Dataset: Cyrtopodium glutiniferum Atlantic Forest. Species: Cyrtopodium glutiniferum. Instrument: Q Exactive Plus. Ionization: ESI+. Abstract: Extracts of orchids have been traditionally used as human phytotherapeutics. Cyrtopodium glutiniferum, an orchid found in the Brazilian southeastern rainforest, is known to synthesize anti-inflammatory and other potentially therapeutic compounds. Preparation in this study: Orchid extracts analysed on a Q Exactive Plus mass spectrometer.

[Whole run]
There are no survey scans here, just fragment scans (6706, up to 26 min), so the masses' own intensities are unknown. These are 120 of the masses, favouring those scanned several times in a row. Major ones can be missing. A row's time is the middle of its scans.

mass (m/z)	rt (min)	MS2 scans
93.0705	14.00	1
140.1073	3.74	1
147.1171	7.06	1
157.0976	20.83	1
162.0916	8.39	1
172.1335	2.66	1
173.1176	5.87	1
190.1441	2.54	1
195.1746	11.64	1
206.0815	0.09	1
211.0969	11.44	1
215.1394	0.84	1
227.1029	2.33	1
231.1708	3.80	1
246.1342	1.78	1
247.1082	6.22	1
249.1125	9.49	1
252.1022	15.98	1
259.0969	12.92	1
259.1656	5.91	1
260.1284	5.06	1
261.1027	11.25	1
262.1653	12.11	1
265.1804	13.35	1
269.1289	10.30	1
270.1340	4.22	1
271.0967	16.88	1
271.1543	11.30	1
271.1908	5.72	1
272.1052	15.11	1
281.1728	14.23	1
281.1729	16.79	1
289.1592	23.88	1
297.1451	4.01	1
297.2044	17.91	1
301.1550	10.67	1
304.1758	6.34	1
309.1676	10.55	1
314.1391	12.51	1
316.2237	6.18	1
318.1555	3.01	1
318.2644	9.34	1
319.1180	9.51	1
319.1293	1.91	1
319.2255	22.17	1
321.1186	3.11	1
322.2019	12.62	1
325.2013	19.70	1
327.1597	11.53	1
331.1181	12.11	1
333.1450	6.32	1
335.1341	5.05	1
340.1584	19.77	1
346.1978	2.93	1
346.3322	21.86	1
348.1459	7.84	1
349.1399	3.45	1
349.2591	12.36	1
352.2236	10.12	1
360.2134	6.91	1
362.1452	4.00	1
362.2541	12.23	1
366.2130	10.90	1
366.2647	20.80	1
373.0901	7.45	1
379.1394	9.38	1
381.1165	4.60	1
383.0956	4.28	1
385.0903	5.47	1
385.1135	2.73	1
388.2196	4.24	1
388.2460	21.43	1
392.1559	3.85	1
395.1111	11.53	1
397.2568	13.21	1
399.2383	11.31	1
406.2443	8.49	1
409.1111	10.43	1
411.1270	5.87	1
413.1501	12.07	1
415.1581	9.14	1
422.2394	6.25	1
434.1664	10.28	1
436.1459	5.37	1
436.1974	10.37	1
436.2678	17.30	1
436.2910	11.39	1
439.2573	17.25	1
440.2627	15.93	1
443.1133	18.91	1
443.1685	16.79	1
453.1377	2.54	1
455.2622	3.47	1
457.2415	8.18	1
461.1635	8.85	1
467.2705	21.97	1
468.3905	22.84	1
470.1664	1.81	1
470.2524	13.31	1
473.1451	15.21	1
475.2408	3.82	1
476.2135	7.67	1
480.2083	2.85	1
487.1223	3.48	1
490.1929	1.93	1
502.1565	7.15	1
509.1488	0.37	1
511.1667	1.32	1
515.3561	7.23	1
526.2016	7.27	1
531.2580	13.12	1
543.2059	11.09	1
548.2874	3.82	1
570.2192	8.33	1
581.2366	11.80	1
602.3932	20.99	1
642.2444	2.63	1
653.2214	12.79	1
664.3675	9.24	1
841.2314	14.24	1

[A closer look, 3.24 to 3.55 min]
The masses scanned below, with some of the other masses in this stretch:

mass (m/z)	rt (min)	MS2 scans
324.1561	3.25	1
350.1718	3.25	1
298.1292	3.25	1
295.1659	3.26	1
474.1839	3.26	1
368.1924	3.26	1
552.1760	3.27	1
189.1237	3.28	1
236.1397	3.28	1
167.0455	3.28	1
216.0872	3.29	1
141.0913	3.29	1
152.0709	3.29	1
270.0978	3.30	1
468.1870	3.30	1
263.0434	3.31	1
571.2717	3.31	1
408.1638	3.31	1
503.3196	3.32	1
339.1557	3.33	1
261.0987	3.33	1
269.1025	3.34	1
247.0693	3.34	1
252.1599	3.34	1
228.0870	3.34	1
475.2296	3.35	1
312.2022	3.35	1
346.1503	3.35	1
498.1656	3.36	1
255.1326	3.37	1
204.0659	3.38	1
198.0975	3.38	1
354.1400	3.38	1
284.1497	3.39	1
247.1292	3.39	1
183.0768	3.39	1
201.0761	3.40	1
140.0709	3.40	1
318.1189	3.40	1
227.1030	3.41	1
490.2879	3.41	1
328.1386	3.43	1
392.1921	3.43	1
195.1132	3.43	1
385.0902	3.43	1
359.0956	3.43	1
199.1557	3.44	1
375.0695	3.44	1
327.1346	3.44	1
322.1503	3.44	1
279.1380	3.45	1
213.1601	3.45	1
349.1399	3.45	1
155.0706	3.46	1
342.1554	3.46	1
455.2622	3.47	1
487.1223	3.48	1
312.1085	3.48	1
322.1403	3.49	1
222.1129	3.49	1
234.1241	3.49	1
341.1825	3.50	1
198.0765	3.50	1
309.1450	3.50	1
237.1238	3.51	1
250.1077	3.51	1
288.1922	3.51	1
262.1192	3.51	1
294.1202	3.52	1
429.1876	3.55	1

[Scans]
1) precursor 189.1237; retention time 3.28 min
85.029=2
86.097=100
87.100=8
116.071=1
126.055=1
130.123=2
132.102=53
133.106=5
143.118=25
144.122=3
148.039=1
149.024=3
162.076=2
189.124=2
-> Composition C8H17N2O3+; not identified further.
Peak assignments: 86.097: C5H12N+; 132.102: C6H14NO2+; 143.118: C7H15N2O+; 189.124: precursor

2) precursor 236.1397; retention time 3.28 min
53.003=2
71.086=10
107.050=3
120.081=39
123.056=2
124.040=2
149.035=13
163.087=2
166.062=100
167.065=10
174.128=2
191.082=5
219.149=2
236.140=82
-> Best ion formula, uncertain: C12H18N3O2+.
Peak assignments: 71.086: C5H11+; 120.081: C8H10N+; 149.035: C7H5N2O2+; 166.062: C7H8N3O2+; 191.082: C10H11N2O2+; 236.140: precursor

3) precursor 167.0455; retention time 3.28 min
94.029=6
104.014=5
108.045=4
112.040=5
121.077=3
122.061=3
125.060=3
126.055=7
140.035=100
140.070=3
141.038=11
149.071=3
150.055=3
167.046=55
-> Ion C7H7N2O3+, likely [M+H]+ of C7H6N2O3; structure open.
Peak assignments: 94.029: C5H4NO+; 112.040: C5H6NO2+; 140.035: C6H6NO3+; 167.046: precursor

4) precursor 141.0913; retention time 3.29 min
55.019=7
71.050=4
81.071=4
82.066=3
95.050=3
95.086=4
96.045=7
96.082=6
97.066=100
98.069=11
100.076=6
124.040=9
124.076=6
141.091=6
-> Composition C8H13O2+; not identified further.
Peak assignments: 55.019: C3H3O+; 71.050: C4H7O+; 97.066: C6H9O+; 141.091: precursor

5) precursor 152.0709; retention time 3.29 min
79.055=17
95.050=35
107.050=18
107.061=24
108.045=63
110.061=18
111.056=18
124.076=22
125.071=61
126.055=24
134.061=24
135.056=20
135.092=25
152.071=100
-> Composition C8H10NO2+; not identified further. May be an in-source fragment.
Peak assignments: 79.055: C6H7+; 95.050: C6H7O+; 107.050: C7H7O+; 108.045: C6H6NO+; 110.061: C6H8NO+; 124.076: C7H10NO+; 126.055: C6H8NO2+; 134.061: C8H8NO+; 152.071: precursor

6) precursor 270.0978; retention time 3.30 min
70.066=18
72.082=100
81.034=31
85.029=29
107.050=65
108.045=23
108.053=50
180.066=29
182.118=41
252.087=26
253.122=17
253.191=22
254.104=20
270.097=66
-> Composition C12H16NO6+; not identified further.
Peak assignments: 70.066: C4H8N+; 72.082: C4H10N+; 81.034: C5H5O+; 85.029: C4H5O2+; 107.050: C7H7O+; 108.045: C6H6NO+; 180.066: C9H10NO3+; 182.118: C10H16NO2+; 252.087: C12H14NO5+; 270.097: precursor

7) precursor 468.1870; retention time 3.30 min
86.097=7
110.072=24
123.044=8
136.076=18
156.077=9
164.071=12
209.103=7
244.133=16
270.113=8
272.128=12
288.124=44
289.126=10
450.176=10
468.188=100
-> Ion C22H30NO10+, likely [M+H]+ of C22H29NO10; structure open.
Peak assignments: 86.097: C5H12N+; 123.044: C7H7O2+; 136.076: C8H10NO+; 164.071: C9H10NO2+; 209.103: C8H17O6+; 270.113: C16H16NO3+; 288.124: C16H18NO4+; 468.188: precursor

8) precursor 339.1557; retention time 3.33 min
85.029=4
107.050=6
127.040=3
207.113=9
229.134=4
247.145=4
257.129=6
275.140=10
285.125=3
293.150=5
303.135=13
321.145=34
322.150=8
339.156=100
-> Composition C16H23N2O6+; not identified further.
Peak assignments: 85.029: C4H5O2+; 107.050: C7H7O+; 127.040: C6H7O3+; 207.113: C11H15N2O2+; 247.145: C14H19N2O2+; 257.129: C15H17N2O2+; 275.140: C15H19N2O3+; 285.125: C16H17N2O3+; 303.135: C16H19N2O4+; 321.145: C16H21N2O5+; 339.156: precursor

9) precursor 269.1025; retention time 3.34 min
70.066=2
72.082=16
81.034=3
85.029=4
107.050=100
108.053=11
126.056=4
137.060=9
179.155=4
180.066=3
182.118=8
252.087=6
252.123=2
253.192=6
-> Composition C13H17O6+; not identified further.
Peak assignments: 107.050: C7H7O+; 137.060: C8H9O2+

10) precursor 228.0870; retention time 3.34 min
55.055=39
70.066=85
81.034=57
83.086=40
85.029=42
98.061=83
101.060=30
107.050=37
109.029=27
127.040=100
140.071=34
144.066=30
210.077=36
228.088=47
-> Composition C10H14NO5+; not identified further.
Peak assignments: 55.055: C4H7+; 70.066: C4H8N+; 81.034: C5H5O+; 83.086: C6H11+; 85.029: C4H5O2+; 98.061: C5H8NO+; 101.060: C5H9O2+; 107.050: C7H7O+; 109.029: C6H5O2+; 127.040: C6H7O3+; 140.071: C7H10NO2+; 144.066: C6H10NO3+; 210.077: C10H12NO4+; 228.088: precursor

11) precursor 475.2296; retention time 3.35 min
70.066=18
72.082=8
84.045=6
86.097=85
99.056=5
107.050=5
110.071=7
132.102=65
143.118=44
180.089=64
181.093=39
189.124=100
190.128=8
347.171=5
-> Small ions: 143.118 C7H15N2O+, 132.102 C6H14NO2+, 110.071 C5H8N3+, 107.050 C7H7O+, 99.056 C4H7N2O+, 86.097 C5H12N+, 84.045 C4H6NO+, 72.082 C4H10N+, 70.066 C4H8N+. No confident formula. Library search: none.

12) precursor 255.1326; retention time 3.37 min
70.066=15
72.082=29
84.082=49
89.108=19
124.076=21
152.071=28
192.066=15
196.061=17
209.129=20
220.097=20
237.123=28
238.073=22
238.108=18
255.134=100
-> Losses from the precursor: NH3 to 238.108, H2O to 237.123, H2O + NH3 to 220.097, C3H9N to 196.061. Small ions: 152.071 C8H10NO2+, 124.076 C7H10NO+, 89.108 C4H13N2+, 84.082 C5H10N+, 70.066 C4H8N+. No confident formula. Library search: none.

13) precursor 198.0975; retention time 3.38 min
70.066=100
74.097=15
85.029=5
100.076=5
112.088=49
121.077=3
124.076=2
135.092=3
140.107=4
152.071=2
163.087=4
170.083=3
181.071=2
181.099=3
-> Composition C6H16NO6+; not identified further.
Peak assignments: 85.029: C4H5O2+

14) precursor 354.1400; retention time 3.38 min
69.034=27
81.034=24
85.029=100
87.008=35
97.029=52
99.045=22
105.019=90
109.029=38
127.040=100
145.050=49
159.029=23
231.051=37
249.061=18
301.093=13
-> Ion C13H24NO10+, likely [M+NH4]+ of C13H20O10; structure open.
Peak assignments: 69.034: C4H5O+; 81.034: C5H5O+; 85.029: C4H5O2+; 87.008: C3H3O3+; 97.029: C5H5O2+; 99.045: C5H7O2+; 105.019: C3H5O4+; 109.029: C6H5O2+; 127.040: C6H7O3+; 145.050: C6H9O4+; 159.029: C6H7O5+; 249.061: C9H13O8+; 301.093: C13H17O8+

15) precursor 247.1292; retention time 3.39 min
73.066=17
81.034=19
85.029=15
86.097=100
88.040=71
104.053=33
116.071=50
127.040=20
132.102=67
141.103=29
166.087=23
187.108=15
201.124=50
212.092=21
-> Level 3: C10H18N2O5 | [M+H]+ | aspartylleucine or isomer | CC(C)CC(NC(=O)C(N)CC(=O)O)C(=O)O.
Peak assignments: 86.097: C5H12N+; 88.040: C3H6NO2+; 116.071: C5H10NO2+; 132.102: C6H14NO2+; 141.103: C7H13N2O+; 166.087: C9H12NO2+; 187.108: C8H15N2O3+; 201.124: C9H17N2O3+; 212.092: C10H14NO4+

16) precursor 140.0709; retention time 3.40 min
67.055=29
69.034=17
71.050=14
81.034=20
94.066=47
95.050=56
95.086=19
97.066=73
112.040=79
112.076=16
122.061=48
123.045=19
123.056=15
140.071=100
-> Composition C7H10NO2+; not identified further.
Peak assignments: 67.055: C5H7+; 69.034: C4H5O+; 71.050: C4H7O+; 81.034: C5H5O+; 94.066: C6H8N+; 95.050: C6H7O+; 97.066: C6H9O+; 112.040: C5H6NO2+; 112.076: C6H10NO+; 122.061: C7H8NO+; 123.045: C7H7O2+; 140.071: precursor

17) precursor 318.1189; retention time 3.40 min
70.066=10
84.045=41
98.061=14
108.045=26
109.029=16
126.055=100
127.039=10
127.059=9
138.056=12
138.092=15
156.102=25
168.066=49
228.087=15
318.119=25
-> Composition C13H20NO8+; not identified further.
Peak assignments: 70.066: C4H8N+; 84.045: C4H6NO+; 98.061: C5H8NO+; 108.045: C6H6NO+; 109.029: C6H5O2+; 126.055: C6H8NO2+; 127.039: C6H7O3+; 138.056: C7H8NO2+; 138.092: C8H12NO+; 156.102: C8H14NO2+; 168.066: C8H10NO3+; 228.087: C10H14NO5+; 318.119: precursor

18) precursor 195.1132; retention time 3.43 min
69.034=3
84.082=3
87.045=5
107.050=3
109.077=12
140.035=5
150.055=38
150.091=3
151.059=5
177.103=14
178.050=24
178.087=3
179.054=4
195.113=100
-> Ion C10H15N2O2+, likely [M+H]+ of C10H14N2O2; structure open.
Peak assignments: 69.034: C4H5O+; 84.082: C5H10N+; 87.045: C4H7O2+; 107.050: C7H7O+; 109.077: C6H9N2+; 150.055: C8H8NO2+; 150.091: C9H12NO+; 177.103: C10H13N2O+; 178.087: C10H12NO2+; 195.113: precursor

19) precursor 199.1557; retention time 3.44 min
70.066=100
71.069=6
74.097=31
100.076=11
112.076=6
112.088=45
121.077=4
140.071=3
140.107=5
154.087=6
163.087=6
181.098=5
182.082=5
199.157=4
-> Composition C9H19N4O+; not identified further.
Peak assignments: 70.066: C4H8N+; 74.097: C4H12N+; 100.076: C5H10NO+; 112.076: C6H10NO+; 112.088: C5H10N3+; 140.107: C8H14NO+; 199.157: precursor

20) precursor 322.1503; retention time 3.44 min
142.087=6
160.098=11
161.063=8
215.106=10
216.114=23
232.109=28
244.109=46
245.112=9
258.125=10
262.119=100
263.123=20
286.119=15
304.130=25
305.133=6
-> Losses from the precursor: C6H10O5 to 160.098. Small ions: 160.098 C7H14NO3+, 142.087 C7H12NO2+. No confident formula. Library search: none.

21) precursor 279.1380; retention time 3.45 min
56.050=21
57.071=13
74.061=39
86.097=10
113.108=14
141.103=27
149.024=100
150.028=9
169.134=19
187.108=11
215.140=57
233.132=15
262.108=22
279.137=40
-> Ion C11H23N2O4S+, likely [M+H]+ of C11H22N2O4S; structure open.
Possible structures for C11H22N2O4S [M+H]+ (probability): CCC(C)C(NC(=O)C(N)CCS(C)=O)C(=O)O (in silico) 0.06; CC(C)CC(NC(=O)C(N)CCS(C)=O)C(=O)O (in silico) 0.05; Ile-Met(O), CCC(C)C(N)C(=O)NC(CC[S+](C)[O-])C(=O)O 0.03; none of these 0.86
Peak assignments: 56.050: C3H6N+; 57.071: C4H9+; 74.061: C3H8NO+; 86.097: C5H12N+; 113.108: C6H13N2+; 141.103: C7H13N2O+; 149.024: C8H5O3+; 169.134: C9H17N2O+; 187.108: C8H15N2O3+; 215.140: C10H19N2O3+; 233.132: C10H21N2O2S+; 279.137: precursor

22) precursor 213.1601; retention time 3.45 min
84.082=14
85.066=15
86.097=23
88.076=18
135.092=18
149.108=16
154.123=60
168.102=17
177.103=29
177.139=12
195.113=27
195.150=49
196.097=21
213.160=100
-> Composition C11H21N2O2+; not identified further.
Peak assignments: 84.082: C5H10N+; 85.066: C5H9O+; 86.097: C5H12N+; 88.076: C4H10NO+; 135.092: C8H11N2+; 149.108: C9H13N2+; 154.123: C9H16NO+; 168.102: C9H14NO2+; 177.139: C11H17N2+; 195.150: C11H19N2O+; 213.160: precursor

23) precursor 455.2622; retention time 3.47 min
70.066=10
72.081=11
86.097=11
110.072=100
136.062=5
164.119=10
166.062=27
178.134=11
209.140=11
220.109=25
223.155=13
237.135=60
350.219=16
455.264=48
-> Ion C20H35N6O6+, likely [M+H]+ of C20H34N6O6; structure open. Class: Polypeptides.
Peak assignments: 70.066: C4H8N+; 72.081: C4H10N+; 86.097: C5H12N+; 110.072: C5H8N3+; 136.062: C5H6N5+; 164.119: C9H14N3+; 166.062: C7H8N3O2+; 178.134: C10H16N3+; 220.109: C11H14N3O2+; 223.155: C10H23O5+; 455.264: precursor

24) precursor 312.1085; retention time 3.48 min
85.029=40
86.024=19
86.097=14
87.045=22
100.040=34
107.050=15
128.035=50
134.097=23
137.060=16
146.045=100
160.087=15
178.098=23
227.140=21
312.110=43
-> Composition C14H18NO7+; not identified further.
Peak assignments: 85.029: C4H5O2+; 86.024: C3H4NO2+; 86.097: C5H12N+; 87.045: C4H7O2+; 100.040: C4H6NO2+; 107.050: C7H7O+; 128.035: C5H6NO3+; 134.097: C9H12N+; 137.060: C8H9O2+; 146.045: C5H8NO4+; 312.110: precursor

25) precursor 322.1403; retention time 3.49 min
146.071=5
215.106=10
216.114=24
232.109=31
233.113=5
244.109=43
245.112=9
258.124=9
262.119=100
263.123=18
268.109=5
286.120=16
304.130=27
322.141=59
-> Ion C15H20N3O5+, likely [M+H]+ of C15H19N3O5; structure open.
Peak assignments: 146.071: C8H8N3+; 215.106: C12H13N3O+•; 216.114: C12H14N3O+; 232.109: C12H14N3O2+; 244.109: C13H14N3O2+; 258.124: C14H16N3O2+; 262.119: C13H16N3O3+; 268.109: C15H14N3O2+; 286.120: C15H16N3O3+; 304.130: C15H18N3O4+; 322.141: precursor

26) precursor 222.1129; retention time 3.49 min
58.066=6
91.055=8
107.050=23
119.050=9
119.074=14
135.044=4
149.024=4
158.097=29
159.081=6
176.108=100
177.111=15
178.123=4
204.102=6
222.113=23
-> Composition C12H16NO3+; not identified further.
Peak assignments: 58.066: C3H8N+; 91.055: C7H7+; 107.050: C7H7O+; 119.050: C8H7O+; 119.074: C8H9N+•; 135.044: C8H7O2+; 158.097: C11H12N+; 159.081: C11H11O+; 176.108: C11H14NO+; 178.123: C11H16NO+; 222.113: precursor

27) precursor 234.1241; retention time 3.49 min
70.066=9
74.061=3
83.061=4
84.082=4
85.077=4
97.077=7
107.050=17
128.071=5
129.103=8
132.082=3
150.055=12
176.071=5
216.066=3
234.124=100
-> Composition C12H16N3O2+; not identified further.
Peak assignments: 70.066: C4H8N+; 74.061: C3H8NO+; 83.061: C4H7N2+; 84.082: C5H10N+; 85.077: C4H9N2+; 97.077: C5H9N2+; 107.050: C7H7O+; 128.071: C6H10NO2+; 129.103: C6H13N2O+; 132.082: C9H10N+; 150.055: C8H8NO2+; 176.071: C10H10NO2+; 234.124: precursor

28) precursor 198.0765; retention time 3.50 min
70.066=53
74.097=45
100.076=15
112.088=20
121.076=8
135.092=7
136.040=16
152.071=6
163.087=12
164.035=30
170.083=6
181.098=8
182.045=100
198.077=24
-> Composition C9H12NO4+; not identified further.
Possible structures (probability): Succinyl-L-proline, O=C(O)CCC(=O)N1CCCC1C(=O)O as [M+H-H2O]+ 0.06; dopa, NC(Cc1ccc(O)c(O)c1)C(=O)O as [M+H]+ 0.04; none of these 0.90
Peak assignments: 70.066: C4H8N+; 100.076: C5H10NO+; 136.040: C7H6NO2+; 152.071: C8H10NO2+; 164.035: C8H6NO3+; 170.083: C8H12NO3+; 182.045: C8H8NO4+; 198.077: precursor

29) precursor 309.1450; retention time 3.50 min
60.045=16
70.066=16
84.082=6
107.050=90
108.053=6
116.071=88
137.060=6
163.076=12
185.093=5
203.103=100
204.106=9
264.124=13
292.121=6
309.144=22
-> Ion C15H21N2O5+, likely [M+H]+ of C15H20N2O5; structure open.
Possible structures for C15H20N2O5 [M+H]+ (probability): O=C(O)C1CCCN1C(=O)C(CO)NCc1ccccc1O (in silico) 0.11; none of these 0.89
Peak assignments: 60.045: C2H6NO+; 70.066: C4H8N+; 84.082: C5H10N+; 107.050: C7H7O+; 116.071: C5H10NO2+; 137.060: C8H9O2+; 163.076: C10H11O2+; 185.093: C8H13N2O3+; 203.103: C8H15N2O4+; 264.124: C14H18NO4+; 309.144: precursor

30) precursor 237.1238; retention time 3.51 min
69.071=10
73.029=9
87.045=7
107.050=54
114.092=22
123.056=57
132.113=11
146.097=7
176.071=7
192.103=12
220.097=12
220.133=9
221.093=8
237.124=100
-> Composition C12H17N2O3+; not identified further.
Peak assignments: 69.071: C5H9+; 73.029: C3H5O2+; 87.045: C4H7O2+; 107.050: C7H7O+; 114.092: C6H12NO+; 123.056: C6H7N2O+; 146.097: C10H12N+; 176.071: C10H10NO2+; 192.103: C11H14NO2+; 220.097: C12H14NO3+; 221.093: C11H13N2O3+; 237.124: precursor

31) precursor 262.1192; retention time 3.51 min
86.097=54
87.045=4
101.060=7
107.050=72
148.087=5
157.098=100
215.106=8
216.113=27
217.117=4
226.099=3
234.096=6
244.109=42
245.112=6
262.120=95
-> Composition C13H16N3O3+; not identified further.
Peak assignments: 86.097: C5H12N+; 87.045: C4H7O2+; 101.060: C5H9O2+; 107.050: C7H7O+; 148.087: C8H10N3+; 157.098: C7H13N2O2+; 216.113: C12H14N3O+; 244.109: C13H14N3O2+; 262.120: precursor

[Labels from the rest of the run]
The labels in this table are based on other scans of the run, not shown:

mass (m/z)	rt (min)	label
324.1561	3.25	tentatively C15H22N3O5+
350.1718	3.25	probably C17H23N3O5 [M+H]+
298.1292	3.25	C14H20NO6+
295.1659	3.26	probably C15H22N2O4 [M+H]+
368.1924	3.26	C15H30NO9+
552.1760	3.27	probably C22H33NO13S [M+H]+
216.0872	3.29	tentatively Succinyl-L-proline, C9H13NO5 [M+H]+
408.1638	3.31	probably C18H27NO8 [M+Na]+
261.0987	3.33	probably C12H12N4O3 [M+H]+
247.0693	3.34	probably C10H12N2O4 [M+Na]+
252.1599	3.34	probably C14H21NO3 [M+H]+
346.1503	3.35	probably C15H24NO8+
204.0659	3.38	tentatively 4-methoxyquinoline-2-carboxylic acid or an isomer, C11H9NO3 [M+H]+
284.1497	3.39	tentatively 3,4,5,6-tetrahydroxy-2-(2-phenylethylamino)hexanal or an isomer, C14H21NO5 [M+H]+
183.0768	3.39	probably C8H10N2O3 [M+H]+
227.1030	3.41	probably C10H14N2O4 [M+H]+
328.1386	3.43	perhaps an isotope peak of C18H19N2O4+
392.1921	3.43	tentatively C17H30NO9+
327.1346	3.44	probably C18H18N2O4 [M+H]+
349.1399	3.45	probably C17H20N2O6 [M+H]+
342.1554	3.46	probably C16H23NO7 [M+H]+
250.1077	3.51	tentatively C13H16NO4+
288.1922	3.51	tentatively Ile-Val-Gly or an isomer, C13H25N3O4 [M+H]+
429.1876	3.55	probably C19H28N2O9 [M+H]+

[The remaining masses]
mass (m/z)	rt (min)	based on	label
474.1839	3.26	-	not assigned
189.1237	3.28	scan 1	C8H17N2O3+
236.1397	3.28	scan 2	tentatively C12H18N3O2+
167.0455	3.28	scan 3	probably C7H6N2O3 [M+H]+
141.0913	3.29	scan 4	C8H13O2+
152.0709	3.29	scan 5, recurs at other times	C8H10NO2+ (perhaps background, or a peak's tail)
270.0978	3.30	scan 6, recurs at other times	C12H16NO6+ (perhaps background, or a peak's tail)
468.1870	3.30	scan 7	probably C22H29NO10 [M+H]+
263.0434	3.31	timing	probably [M+K]+ of the molecule that gives 247.0693 (C10H12N2O4)
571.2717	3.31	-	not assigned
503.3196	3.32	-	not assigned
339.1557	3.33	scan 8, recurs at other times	C16H23N2O6+ (perhaps background, or a peak's tail)
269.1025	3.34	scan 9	C13H17O6+
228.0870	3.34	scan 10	C10H14NO5+
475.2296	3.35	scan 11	not assigned
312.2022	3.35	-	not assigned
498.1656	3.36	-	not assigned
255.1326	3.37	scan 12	not assigned
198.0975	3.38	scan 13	C6H16NO6+
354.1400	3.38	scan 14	probably C13H20O10 [M+NH4]+
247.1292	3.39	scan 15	tentatively aspartylleucine or an isomer, C10H18N2O5 [M+H]+
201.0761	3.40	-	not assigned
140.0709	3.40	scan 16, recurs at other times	C7H10NO2+ (perhaps background, or a peak's tail)
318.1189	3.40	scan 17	C13H20NO8+
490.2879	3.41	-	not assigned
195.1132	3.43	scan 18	probably C10H14N2O2 [M+H]+
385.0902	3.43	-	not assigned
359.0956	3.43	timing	probably [M+Na]+ of the molecule that gives 354.1400 (C13H20O10)
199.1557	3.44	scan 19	C9H19N4O+
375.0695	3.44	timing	probably [M+K]+ of the molecule that gives 354.1400 (C13H20O10)
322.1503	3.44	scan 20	not assigned
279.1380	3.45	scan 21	probably C11H22N2O4S [M+H]+
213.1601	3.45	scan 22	C11H21N2O2+
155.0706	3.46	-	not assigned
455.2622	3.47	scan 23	probably C20H34N6O6 [M+H]+
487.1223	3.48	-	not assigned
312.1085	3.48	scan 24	C14H18NO7+
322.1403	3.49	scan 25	probably C15H19N3O5 [M+H]+
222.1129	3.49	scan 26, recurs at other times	C12H16NO3+ (perhaps background, or a peak's tail)
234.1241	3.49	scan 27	C12H16N3O2+
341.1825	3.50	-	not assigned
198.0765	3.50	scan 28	C9H12NO4+
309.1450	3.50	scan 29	probably C15H20N2O5 [M+H]+
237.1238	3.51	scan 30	C12H17N2O3+
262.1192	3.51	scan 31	C13H16N3O3+
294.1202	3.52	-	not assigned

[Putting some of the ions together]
- At 3.34 min, 2 masses probably come from one molecule, C10H12N2O4: 247.0693 [M+Na]+ and 263.0434 [M+K]+.
- At 3.38 min, 3 masses probably come from one molecule, C13H20O10: 354.1400 [M+NH4]+, 359.0956 [M+Na]+ and 375.0695 [M+K]+.